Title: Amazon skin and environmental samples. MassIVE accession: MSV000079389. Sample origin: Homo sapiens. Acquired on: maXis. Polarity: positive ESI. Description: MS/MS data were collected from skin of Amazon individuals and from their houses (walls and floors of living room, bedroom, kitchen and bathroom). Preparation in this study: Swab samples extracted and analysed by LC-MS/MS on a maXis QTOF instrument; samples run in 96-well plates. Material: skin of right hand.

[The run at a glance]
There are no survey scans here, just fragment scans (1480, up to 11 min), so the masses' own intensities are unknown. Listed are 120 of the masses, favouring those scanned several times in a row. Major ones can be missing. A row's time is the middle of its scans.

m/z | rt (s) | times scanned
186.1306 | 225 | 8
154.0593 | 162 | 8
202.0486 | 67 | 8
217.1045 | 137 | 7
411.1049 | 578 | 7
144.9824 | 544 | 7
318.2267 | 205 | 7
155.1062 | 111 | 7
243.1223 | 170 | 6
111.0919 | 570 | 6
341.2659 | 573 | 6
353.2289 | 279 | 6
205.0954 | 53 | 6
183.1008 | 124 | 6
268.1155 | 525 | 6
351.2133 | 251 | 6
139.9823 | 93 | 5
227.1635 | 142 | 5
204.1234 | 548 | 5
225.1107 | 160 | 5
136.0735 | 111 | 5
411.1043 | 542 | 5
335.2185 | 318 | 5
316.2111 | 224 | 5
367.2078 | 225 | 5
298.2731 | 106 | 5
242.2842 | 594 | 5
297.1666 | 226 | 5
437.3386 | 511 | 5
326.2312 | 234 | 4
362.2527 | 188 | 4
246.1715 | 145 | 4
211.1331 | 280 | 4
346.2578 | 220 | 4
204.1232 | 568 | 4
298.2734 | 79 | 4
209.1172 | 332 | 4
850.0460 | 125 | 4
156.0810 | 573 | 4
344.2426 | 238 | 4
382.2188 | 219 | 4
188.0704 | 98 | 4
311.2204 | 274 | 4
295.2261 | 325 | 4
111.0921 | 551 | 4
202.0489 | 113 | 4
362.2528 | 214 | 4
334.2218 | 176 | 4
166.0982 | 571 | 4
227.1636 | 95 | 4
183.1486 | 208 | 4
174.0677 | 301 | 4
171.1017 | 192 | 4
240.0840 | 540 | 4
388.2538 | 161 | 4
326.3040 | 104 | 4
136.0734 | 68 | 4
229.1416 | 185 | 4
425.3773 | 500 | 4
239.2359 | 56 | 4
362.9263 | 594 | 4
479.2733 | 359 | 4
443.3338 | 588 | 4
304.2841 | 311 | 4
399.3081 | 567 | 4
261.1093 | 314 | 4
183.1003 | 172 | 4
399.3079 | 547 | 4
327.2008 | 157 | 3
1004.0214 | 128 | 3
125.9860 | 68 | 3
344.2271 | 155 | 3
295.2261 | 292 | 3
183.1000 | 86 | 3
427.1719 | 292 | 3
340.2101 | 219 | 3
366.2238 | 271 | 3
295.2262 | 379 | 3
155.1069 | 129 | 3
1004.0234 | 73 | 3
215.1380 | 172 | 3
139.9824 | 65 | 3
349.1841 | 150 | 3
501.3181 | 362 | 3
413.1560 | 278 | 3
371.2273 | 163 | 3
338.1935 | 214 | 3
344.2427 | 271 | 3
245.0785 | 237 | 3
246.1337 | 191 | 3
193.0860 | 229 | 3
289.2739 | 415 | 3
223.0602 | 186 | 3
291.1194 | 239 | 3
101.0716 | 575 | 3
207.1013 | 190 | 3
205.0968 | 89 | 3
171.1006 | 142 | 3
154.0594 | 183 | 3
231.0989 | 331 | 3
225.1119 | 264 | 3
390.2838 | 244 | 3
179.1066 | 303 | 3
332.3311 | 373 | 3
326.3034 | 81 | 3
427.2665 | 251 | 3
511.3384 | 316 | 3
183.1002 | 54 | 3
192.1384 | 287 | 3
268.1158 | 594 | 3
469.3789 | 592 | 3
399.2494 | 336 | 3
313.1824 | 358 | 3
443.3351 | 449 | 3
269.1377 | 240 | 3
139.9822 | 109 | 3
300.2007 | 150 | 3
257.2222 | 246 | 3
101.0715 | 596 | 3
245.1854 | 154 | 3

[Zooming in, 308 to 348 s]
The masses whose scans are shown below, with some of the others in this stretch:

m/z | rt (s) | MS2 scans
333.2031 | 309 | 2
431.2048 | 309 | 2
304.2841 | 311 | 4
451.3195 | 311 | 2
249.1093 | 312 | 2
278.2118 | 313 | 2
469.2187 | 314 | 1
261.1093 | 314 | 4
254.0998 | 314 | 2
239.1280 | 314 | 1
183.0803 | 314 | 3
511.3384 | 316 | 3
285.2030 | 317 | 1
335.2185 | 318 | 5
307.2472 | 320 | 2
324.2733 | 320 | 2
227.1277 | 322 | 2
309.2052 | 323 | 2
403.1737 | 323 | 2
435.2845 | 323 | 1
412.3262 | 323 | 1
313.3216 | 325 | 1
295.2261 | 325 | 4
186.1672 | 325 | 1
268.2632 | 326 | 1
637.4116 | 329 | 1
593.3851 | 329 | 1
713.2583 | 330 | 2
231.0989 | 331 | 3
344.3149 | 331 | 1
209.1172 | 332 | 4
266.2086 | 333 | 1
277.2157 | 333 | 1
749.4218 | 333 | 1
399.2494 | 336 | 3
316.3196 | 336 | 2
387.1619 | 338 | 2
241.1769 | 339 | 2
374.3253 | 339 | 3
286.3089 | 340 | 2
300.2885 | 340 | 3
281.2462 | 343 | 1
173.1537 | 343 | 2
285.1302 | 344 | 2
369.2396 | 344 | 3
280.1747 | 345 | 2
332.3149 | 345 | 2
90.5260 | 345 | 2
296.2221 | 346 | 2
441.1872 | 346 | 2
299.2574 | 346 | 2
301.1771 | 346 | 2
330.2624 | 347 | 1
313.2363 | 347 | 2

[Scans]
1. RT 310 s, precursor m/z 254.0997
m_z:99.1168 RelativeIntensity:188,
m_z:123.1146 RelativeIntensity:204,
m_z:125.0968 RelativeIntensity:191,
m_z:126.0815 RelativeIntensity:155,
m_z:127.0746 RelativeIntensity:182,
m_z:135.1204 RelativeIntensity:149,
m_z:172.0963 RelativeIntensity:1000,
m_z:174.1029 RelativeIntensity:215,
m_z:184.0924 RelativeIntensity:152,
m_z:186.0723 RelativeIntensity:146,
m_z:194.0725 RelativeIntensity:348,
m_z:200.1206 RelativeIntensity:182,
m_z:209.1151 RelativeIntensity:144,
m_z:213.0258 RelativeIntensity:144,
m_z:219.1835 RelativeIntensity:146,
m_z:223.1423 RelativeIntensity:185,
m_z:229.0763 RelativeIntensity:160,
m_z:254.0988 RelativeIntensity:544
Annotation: Small ions: 125.0968 C8H13O+, 99.1168 C7H15+. No formula scored well. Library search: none.

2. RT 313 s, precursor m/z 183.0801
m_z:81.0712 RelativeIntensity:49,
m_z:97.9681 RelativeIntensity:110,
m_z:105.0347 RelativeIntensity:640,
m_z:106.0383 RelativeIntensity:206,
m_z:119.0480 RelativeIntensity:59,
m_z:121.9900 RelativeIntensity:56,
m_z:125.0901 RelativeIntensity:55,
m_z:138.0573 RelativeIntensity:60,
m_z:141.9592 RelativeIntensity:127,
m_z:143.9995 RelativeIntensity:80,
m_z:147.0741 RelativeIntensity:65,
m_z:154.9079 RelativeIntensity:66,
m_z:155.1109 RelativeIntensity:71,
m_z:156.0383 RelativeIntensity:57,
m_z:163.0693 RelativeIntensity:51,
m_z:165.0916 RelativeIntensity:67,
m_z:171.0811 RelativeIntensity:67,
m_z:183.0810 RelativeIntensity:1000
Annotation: Ion formula probably C13H11O+.

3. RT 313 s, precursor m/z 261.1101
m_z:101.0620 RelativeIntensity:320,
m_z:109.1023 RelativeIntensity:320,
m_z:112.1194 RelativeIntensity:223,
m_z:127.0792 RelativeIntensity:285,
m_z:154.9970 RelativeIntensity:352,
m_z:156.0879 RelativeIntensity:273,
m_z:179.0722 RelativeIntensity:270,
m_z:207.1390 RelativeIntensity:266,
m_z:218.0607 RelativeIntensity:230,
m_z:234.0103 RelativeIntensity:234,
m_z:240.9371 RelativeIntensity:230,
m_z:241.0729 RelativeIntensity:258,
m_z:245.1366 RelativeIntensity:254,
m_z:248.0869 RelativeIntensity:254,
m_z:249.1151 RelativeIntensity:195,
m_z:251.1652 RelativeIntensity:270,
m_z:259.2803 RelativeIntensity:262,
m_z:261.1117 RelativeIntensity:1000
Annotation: Composition C13H18NaO4+; not identified further. Another ion of the same compound would help confirm this. Much of the strong signal is not assigned to this ion.

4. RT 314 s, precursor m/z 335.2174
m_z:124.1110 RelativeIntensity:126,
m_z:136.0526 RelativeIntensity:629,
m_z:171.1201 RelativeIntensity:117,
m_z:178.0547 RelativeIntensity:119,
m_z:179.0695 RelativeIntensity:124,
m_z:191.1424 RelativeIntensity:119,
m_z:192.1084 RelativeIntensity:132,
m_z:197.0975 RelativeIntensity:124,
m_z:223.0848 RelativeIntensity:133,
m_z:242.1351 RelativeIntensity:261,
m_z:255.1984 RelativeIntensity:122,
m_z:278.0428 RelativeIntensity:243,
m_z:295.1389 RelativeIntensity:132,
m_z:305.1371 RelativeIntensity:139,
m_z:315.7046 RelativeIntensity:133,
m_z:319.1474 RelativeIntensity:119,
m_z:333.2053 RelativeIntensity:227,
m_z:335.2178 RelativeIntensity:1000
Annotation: Ion formula probably C18H32NaO4+. This scan alone may not settle the call. Much of the strong signal is not assigned to this ion.

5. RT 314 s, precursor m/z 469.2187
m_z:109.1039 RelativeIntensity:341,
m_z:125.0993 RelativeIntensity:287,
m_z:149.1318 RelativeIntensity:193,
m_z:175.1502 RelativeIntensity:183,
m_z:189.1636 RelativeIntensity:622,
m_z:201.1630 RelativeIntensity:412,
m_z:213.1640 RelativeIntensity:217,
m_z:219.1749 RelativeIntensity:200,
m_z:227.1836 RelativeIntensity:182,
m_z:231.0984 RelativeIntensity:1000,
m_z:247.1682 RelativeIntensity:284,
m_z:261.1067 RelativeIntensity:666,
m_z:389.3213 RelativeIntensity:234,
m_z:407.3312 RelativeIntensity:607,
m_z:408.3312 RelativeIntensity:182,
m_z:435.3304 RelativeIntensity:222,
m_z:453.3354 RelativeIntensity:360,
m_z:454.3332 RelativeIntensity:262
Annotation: Small ions: 149.1318 C11H17+. No formula scored well. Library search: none.

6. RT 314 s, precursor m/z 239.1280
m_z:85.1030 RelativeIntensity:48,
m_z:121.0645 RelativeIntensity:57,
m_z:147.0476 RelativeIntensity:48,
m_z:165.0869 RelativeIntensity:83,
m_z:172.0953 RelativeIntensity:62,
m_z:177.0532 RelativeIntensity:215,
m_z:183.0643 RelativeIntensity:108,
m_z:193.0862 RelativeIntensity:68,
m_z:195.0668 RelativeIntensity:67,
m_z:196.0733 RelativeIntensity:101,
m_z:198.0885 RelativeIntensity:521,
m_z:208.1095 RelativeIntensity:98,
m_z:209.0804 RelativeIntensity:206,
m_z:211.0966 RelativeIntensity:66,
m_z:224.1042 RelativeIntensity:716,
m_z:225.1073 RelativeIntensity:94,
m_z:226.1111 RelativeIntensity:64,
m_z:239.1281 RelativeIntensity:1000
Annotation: [M+H]+ of C13H18O4; best candidate, uncertain: Allyltetramethoxybenzene, C=CCc1cc(OC)c(OC)c(OC)c1OC.
Structure candidates for C13H18O4 [M+H]+, most likely first:
  63% Allyltetramethoxybenzene, C=CCc1cc(OC)c(OC)c(OC)c1OC
  37% none of these
Peak assignments:
  121.0645 = C8H9O+
  183.0643 = C9H11O4+ loss of C4H8
  193.0862 = C11H13O3+ loss of C2H6O
  196.0733 = C10H12O4+•
  198.0885 = C10H14O4+•
  208.1095 = C12H16O3+•
  209.0804 = C11H13O4+ loss of C2H6
  211.0966 = C11H15O4+ loss of C2H4
  224.1042 = C12H16O4+•
  239.1281 = precursor

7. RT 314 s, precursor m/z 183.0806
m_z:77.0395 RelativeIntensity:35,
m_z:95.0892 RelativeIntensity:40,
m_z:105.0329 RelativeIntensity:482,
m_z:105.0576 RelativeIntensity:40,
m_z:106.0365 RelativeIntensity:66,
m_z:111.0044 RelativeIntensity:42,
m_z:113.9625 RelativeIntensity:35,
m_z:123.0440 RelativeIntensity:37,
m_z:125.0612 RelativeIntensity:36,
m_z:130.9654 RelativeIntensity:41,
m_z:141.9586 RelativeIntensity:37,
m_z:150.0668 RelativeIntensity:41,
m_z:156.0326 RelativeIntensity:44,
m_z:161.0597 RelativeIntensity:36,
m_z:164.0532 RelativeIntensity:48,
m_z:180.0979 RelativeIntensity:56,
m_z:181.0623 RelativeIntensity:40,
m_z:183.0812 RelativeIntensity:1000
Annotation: [M+H]+ of C13H10O; best candidate, uncertain: Benzophenone, O=C(c1ccccc1)c1ccccc1.
Structure candidates for C13H10O [M+H]+, most likely first:
  62% Benzophenone, O=C(c1ccccc1)c1ccccc1
  4% 2-cyclopenta-2,4-dien-1-ylidene-1-phenylethanone, O=C(C=C1C=CC=C1)c1ccccc1
  34% none of these
Peak assignments:
  77.0395 = C6H5+
  105.0329 = C7H5O+ loss of C6H6
  183.0812 = precursor

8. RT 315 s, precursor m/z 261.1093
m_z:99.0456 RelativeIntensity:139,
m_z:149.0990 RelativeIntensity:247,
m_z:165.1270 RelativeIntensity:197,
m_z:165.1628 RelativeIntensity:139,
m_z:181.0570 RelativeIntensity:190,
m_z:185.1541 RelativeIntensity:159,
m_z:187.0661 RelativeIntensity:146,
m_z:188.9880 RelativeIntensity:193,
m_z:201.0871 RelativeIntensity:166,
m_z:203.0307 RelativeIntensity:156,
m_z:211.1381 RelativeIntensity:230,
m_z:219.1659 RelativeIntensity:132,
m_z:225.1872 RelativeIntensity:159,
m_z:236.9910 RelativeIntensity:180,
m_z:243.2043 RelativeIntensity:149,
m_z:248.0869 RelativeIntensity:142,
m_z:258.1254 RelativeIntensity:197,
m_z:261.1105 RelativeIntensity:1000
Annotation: Elutes with scan 6, and the two masses fit one molecule, C13H18O4, as [M+H]+ there and [M+Na]+ here. So this ion is probably C13H18NaO4+.

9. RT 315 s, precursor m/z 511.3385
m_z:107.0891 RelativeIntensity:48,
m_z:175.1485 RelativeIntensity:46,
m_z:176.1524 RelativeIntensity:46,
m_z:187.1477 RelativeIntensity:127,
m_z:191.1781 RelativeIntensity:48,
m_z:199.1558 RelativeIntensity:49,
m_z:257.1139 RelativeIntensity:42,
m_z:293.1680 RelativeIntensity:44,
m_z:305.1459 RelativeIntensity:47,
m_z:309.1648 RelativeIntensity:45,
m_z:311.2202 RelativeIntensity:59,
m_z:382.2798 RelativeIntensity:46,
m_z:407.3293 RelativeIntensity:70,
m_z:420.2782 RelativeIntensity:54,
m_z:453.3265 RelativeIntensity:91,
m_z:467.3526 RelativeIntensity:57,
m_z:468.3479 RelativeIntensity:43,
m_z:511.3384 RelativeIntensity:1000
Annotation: Ion formula probably C30H48NaO5+. Another ion of the same compound would help confirm this.

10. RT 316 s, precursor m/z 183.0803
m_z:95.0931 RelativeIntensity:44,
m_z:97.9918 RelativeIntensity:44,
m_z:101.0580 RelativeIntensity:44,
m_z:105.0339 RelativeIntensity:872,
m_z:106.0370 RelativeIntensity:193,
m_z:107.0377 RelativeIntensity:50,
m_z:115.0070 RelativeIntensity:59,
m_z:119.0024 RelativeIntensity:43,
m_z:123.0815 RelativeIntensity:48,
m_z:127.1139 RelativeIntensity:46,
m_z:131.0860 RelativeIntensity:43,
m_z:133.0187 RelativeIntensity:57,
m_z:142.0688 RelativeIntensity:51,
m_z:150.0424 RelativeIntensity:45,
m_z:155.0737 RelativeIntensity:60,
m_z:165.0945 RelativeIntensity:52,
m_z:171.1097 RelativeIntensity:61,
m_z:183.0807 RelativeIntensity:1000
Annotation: [M+H]+ of C13H10O; best candidate, uncertain: Benzophenone, O=C(c1ccccc1)c1ccccc1.
Structure candidates for C13H10O [M+H]+, most likely first:
  56% Benzophenone, O=C(c1ccccc1)c1ccccc1
  44% none of these
Peak assignments:
  105.0339 = C7H5O+ loss of C6H6
  183.0807 = precursor

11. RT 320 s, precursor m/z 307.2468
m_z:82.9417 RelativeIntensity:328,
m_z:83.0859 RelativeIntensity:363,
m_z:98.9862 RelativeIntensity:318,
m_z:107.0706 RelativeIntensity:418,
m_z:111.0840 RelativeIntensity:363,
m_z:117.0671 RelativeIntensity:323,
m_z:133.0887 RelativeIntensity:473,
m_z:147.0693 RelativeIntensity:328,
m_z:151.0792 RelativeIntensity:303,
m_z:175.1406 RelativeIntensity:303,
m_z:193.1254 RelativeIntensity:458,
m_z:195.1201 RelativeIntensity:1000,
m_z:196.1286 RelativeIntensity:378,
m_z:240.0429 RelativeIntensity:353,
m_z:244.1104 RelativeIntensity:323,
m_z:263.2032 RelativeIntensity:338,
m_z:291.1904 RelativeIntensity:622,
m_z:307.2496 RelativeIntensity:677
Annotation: Composition C16H35O5+; not identified further. This scan alone may not settle the call. Much of the strong signal is not assigned to this ion.

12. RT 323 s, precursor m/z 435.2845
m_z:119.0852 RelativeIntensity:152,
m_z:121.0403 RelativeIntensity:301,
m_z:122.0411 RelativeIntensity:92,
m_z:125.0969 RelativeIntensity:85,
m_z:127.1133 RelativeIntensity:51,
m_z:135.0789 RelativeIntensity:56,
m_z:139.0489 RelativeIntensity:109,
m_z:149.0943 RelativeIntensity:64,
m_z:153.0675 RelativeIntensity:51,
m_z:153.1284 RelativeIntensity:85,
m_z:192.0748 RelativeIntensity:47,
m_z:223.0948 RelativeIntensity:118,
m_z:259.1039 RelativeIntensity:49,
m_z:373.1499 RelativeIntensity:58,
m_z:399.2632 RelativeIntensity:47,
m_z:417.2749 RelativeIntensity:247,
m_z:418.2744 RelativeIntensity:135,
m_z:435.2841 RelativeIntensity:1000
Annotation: Neutral losses: H2O to 417.2749, 2 H2O to 399.2632. Small ions: 153.1284 C10H17O+, 125.0969 C8H13O+, 119.0852 C9H11+. No formula scored well. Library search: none.

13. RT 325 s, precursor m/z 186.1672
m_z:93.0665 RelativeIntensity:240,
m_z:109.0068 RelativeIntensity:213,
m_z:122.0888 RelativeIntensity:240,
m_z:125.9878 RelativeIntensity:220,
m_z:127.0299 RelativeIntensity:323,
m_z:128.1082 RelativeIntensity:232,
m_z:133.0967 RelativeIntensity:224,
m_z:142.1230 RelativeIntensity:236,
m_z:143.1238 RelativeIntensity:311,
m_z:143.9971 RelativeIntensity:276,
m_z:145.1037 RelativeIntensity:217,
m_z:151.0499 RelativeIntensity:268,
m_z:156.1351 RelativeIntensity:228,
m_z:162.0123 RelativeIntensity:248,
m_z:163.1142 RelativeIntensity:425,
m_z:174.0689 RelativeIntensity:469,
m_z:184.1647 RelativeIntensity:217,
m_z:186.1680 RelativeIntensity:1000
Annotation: No formula scored well. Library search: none.

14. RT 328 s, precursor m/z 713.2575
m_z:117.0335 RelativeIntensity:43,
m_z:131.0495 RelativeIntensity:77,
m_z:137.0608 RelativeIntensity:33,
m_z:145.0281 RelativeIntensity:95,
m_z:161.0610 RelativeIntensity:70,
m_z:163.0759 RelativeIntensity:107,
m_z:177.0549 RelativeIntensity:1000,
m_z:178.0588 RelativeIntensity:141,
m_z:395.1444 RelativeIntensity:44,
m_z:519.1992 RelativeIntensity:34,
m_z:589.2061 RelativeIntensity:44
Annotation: C40H41O12+; most likely C40H40O12 as [M+H]+. No structure assigned.
Structure candidates, most likely first:
  15% COc1cc(C=CC(=O)OCCCc2ccc(OC)c3c2C(COC(=O)C=Cc2ccc(O)c(OC)c2)C(c2ccc(O)c(OC)c2)O3)ccc1O as [M+H]+
  13% Boehmenan, COc1cc(C=CC(=O)OCCCc2cc(OC)c3c(c2)C(COC(=O)C=Cc2ccc(O)c(OC)c2)C(c2ccc(O)c(OC)c2)O3)ccc1O as [M+H]+
  4% Erythro-carolignan E, COc1cc(C=CC(=O)OCCCc2ccc(OC(COC(=O)C=Cc3ccc(O)c(OC)c3)C(O)c3ccc(O)c(OC)c3)c(OC)c2)ccc1O as [M+H-H2O]+
  68% none of these
Peak assignments:
  117.0335 = C8H5O+
  131.0495 = C9H7O+
  145.0281 = C9H5O2+
  163.0759 = C10H11O2+
  177.0549 = C10H9O3+
  395.1444 = C30H19O+
  589.2061 = C33H33O10+

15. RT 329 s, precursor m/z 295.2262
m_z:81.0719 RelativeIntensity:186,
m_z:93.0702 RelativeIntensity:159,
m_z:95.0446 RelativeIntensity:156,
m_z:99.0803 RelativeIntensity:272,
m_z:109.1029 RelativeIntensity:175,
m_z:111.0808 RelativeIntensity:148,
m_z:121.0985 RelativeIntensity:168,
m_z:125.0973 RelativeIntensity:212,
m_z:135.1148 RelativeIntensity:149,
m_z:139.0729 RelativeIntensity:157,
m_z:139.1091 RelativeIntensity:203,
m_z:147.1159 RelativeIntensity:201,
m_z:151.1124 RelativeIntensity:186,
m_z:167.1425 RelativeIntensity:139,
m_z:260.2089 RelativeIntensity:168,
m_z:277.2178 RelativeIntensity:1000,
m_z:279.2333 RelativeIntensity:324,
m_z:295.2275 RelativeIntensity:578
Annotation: Composition C18H31O3+; not identified further.
Peak assignments:
  93.0702 = C7H9+
  99.0803 = C6H11O+
  111.0808 = C7H11O+
  147.1159 = C11H15+
  151.1124 = C10H15O+
  167.1425 = C11H19O+
  277.2178 = C18H29O2+ loss of H2O
  295.2275 = precursor

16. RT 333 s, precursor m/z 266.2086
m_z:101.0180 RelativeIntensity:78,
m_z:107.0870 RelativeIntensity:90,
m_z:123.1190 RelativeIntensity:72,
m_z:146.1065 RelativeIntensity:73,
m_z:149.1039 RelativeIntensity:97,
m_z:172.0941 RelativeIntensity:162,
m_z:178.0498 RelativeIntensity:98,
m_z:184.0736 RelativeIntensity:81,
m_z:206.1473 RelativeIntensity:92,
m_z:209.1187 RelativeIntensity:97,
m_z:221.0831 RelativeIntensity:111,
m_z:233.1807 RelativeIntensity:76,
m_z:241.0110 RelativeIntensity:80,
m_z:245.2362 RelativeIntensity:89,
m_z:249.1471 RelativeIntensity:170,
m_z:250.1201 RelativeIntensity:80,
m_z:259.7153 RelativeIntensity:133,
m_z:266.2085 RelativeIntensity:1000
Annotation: No formula scored well. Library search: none.

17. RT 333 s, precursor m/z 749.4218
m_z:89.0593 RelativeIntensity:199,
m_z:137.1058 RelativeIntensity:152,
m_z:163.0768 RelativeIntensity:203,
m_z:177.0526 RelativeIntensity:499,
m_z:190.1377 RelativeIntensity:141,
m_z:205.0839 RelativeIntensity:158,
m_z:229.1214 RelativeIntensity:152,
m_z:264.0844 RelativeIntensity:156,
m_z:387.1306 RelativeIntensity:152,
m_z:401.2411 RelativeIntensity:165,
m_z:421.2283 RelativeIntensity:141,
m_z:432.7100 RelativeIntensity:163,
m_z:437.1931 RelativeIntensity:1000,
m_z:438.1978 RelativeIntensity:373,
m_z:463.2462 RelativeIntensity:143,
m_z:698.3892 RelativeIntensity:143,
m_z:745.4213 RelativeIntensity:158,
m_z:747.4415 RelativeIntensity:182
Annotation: Small ions: 89.0593 C4H9O2+. Commonly read as 89.0593 (polyethylene glycol unit), though other structures fit. No formula scored well. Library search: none.

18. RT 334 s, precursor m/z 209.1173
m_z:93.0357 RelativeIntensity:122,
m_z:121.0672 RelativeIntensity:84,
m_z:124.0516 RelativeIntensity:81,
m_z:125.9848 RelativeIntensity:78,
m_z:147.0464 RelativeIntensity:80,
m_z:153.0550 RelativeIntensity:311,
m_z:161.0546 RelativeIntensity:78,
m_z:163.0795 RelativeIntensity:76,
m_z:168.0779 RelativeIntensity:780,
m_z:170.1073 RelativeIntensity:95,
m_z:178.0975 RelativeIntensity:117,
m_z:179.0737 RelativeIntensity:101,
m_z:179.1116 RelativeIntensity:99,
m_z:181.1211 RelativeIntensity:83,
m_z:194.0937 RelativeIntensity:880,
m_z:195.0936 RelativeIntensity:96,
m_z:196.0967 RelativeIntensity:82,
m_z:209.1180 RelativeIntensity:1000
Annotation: Composition C12H17O3+; not identified further.
Structure candidates for C12H16O3 [M+H]+, most likely first:
  23% Elemicin, C=CCc1cc(OC)c(OC)c(OC)c1
  10% Isoelemicin, CC=Cc1cc(OC)c(OC)c(OC)c1
  8% gamma-Asarone, C=CCc1cc(OC)c(OC)cc1OC
  7% alpha-Asarone, CC=Cc1cc(OC)c(OC)cc1OC
  6% 1,3,5-trimethoxy-2-prop-2-enylbenzene, C=CCc1c(OC)cc(OC)cc1OC
  46% none of these
Peak assignments:
  153.0550 = C8H9O3+ loss of C4H8
  168.0779 = C9H12O3+•
  194.0937 = C11H14O3+•
  209.1180 = precursor

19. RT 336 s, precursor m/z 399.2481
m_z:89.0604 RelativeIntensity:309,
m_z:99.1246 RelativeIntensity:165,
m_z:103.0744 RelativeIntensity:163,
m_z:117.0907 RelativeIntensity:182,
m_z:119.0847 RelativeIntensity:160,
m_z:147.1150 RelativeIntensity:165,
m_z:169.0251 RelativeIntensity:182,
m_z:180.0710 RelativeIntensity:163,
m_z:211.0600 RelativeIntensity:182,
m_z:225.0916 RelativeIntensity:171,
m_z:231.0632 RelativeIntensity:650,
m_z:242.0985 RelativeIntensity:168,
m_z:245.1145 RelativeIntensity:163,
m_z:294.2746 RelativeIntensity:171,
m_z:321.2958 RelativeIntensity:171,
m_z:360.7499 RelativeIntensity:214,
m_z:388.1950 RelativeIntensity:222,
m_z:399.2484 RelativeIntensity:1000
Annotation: Small ions: 89.0604 C4H9O2+. Commonly read as 89.0604 (polyethylene glycol unit), though other structures fit. No formula scored well. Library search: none.

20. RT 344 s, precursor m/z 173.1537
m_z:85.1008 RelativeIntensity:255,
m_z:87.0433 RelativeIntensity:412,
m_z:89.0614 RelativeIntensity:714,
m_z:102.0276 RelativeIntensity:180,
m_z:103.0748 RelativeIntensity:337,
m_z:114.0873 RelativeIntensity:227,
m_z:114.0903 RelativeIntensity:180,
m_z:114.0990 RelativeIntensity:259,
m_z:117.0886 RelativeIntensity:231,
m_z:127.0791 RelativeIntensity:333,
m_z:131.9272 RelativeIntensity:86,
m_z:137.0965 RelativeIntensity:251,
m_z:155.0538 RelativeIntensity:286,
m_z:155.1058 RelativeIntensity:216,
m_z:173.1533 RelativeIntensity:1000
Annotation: C10H21O2+; most likely C10H20O2 as [M+H]+. No structure assigned.

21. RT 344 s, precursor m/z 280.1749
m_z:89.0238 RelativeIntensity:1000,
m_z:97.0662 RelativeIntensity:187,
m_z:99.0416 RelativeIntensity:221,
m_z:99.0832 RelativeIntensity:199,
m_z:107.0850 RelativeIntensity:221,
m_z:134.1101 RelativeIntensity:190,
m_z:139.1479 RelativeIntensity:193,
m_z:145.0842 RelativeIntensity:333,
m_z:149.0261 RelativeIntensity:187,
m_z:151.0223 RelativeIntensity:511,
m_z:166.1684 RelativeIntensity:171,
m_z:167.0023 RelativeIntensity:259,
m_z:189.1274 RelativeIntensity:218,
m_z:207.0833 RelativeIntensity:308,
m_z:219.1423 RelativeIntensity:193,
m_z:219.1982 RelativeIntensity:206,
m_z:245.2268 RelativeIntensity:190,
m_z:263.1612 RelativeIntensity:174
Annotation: Small ions: 89.0238 C3H5O3+. No formula scored well. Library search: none.

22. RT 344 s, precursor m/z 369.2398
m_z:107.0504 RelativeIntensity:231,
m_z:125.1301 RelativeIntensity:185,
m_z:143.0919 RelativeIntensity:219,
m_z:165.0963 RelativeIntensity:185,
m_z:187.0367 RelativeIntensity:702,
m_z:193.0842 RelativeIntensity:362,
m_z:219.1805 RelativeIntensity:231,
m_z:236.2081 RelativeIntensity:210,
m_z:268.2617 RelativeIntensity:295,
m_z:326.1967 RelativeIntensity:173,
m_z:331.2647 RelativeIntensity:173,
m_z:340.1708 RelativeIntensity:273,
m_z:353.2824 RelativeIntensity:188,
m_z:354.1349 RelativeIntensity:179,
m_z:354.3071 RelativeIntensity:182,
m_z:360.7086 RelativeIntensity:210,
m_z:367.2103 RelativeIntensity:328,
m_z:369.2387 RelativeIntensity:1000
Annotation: Small ions: 143.0919 C5H11N4O+. No formula scored well. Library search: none.

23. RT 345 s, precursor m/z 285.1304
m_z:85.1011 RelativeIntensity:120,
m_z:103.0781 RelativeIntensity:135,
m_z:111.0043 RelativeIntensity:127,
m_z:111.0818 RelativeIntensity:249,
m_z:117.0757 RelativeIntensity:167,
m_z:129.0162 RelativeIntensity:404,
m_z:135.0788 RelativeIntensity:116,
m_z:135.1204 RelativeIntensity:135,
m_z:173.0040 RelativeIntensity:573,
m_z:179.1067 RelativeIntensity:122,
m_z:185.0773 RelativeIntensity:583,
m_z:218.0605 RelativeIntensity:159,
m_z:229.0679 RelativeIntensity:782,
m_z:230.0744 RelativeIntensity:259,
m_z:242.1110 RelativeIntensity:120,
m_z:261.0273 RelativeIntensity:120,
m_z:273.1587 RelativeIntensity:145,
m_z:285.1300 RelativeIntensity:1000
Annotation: Ion formula probably C12H22NaO6+. This scan alone may not settle the call.

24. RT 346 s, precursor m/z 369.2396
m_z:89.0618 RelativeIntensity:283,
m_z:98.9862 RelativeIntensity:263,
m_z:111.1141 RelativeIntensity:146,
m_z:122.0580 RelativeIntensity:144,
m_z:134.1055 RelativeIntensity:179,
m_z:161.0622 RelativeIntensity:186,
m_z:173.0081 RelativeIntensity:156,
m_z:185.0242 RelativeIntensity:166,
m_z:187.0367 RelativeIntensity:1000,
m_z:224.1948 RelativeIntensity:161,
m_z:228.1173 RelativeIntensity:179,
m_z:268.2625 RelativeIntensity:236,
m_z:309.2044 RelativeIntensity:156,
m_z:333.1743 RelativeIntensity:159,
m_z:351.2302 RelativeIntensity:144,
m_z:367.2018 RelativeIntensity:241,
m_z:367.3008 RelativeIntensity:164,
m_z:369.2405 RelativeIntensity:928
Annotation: Neutral losses: H2O to 351.2302. No formula scored well. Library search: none.

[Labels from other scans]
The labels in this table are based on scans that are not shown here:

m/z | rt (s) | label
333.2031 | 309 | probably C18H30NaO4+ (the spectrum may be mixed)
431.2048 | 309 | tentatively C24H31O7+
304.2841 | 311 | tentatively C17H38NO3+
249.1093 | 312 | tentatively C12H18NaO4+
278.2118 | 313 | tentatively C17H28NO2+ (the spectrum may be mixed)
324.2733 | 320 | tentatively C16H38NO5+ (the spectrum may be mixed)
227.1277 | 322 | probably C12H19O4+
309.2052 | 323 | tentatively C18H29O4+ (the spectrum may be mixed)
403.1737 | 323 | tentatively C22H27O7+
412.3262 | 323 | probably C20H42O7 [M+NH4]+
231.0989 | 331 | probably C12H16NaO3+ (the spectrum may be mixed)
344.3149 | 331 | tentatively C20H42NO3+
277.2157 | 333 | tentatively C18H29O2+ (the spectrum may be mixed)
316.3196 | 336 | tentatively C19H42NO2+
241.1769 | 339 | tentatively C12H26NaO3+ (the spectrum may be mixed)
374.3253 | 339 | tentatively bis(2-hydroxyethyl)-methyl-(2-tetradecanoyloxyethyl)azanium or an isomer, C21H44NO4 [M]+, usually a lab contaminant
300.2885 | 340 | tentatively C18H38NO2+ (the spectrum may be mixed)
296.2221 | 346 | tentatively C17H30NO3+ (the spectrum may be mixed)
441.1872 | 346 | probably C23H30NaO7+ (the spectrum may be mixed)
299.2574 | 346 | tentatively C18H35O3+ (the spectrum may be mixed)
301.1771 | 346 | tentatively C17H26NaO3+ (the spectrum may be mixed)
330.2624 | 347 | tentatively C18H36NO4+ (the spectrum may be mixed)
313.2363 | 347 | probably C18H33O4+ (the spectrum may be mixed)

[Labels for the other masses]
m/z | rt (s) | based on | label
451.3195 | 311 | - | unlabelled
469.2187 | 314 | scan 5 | unlabelled
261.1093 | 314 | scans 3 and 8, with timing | probably [M+Na]+ of the molecule that gives 239.1280 (tentatively Allyltetramethoxybenzene)
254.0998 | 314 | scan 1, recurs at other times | unlabelled (perhaps background, or a peak's tail)
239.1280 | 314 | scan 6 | tentatively Allyltetramethoxybenzene, C13H18O4 [M+H]+
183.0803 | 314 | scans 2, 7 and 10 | tentatively Benzophenone, C13H10O [M+H]+, usually a lab contaminant
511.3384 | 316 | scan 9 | tentatively C30H48NaO5+
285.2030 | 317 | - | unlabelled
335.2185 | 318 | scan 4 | tentatively C18H32NaO4+ (the spectrum may be mixed)
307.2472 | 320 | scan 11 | probably C16H35O5+ (the spectrum may be mixed)
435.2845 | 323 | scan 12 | unlabelled
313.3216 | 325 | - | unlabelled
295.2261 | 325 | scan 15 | C18H31O3+
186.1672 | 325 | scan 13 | unlabelled
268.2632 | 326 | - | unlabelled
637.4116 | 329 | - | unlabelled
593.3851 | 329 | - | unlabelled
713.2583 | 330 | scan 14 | probably C40H40O12 [M+H]+
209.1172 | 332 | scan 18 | C12H17O3+
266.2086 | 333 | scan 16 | unlabelled
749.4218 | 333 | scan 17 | unlabelled
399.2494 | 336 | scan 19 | unlabelled
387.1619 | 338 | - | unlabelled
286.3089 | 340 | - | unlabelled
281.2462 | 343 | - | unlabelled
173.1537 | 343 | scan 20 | probably C10H20O2 [M+H]+
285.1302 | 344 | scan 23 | tentatively C12H22NaO6+
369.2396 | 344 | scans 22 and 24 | unlabelled
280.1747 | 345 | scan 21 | unlabelled
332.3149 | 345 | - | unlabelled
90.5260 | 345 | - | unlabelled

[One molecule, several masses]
- At 314 s, 2 masses probably come from one molecule, tentatively Allyltetramethoxybenzene (C13H18O4): 239.1280 [M+H]+ and 261.1093 [M+Na]+.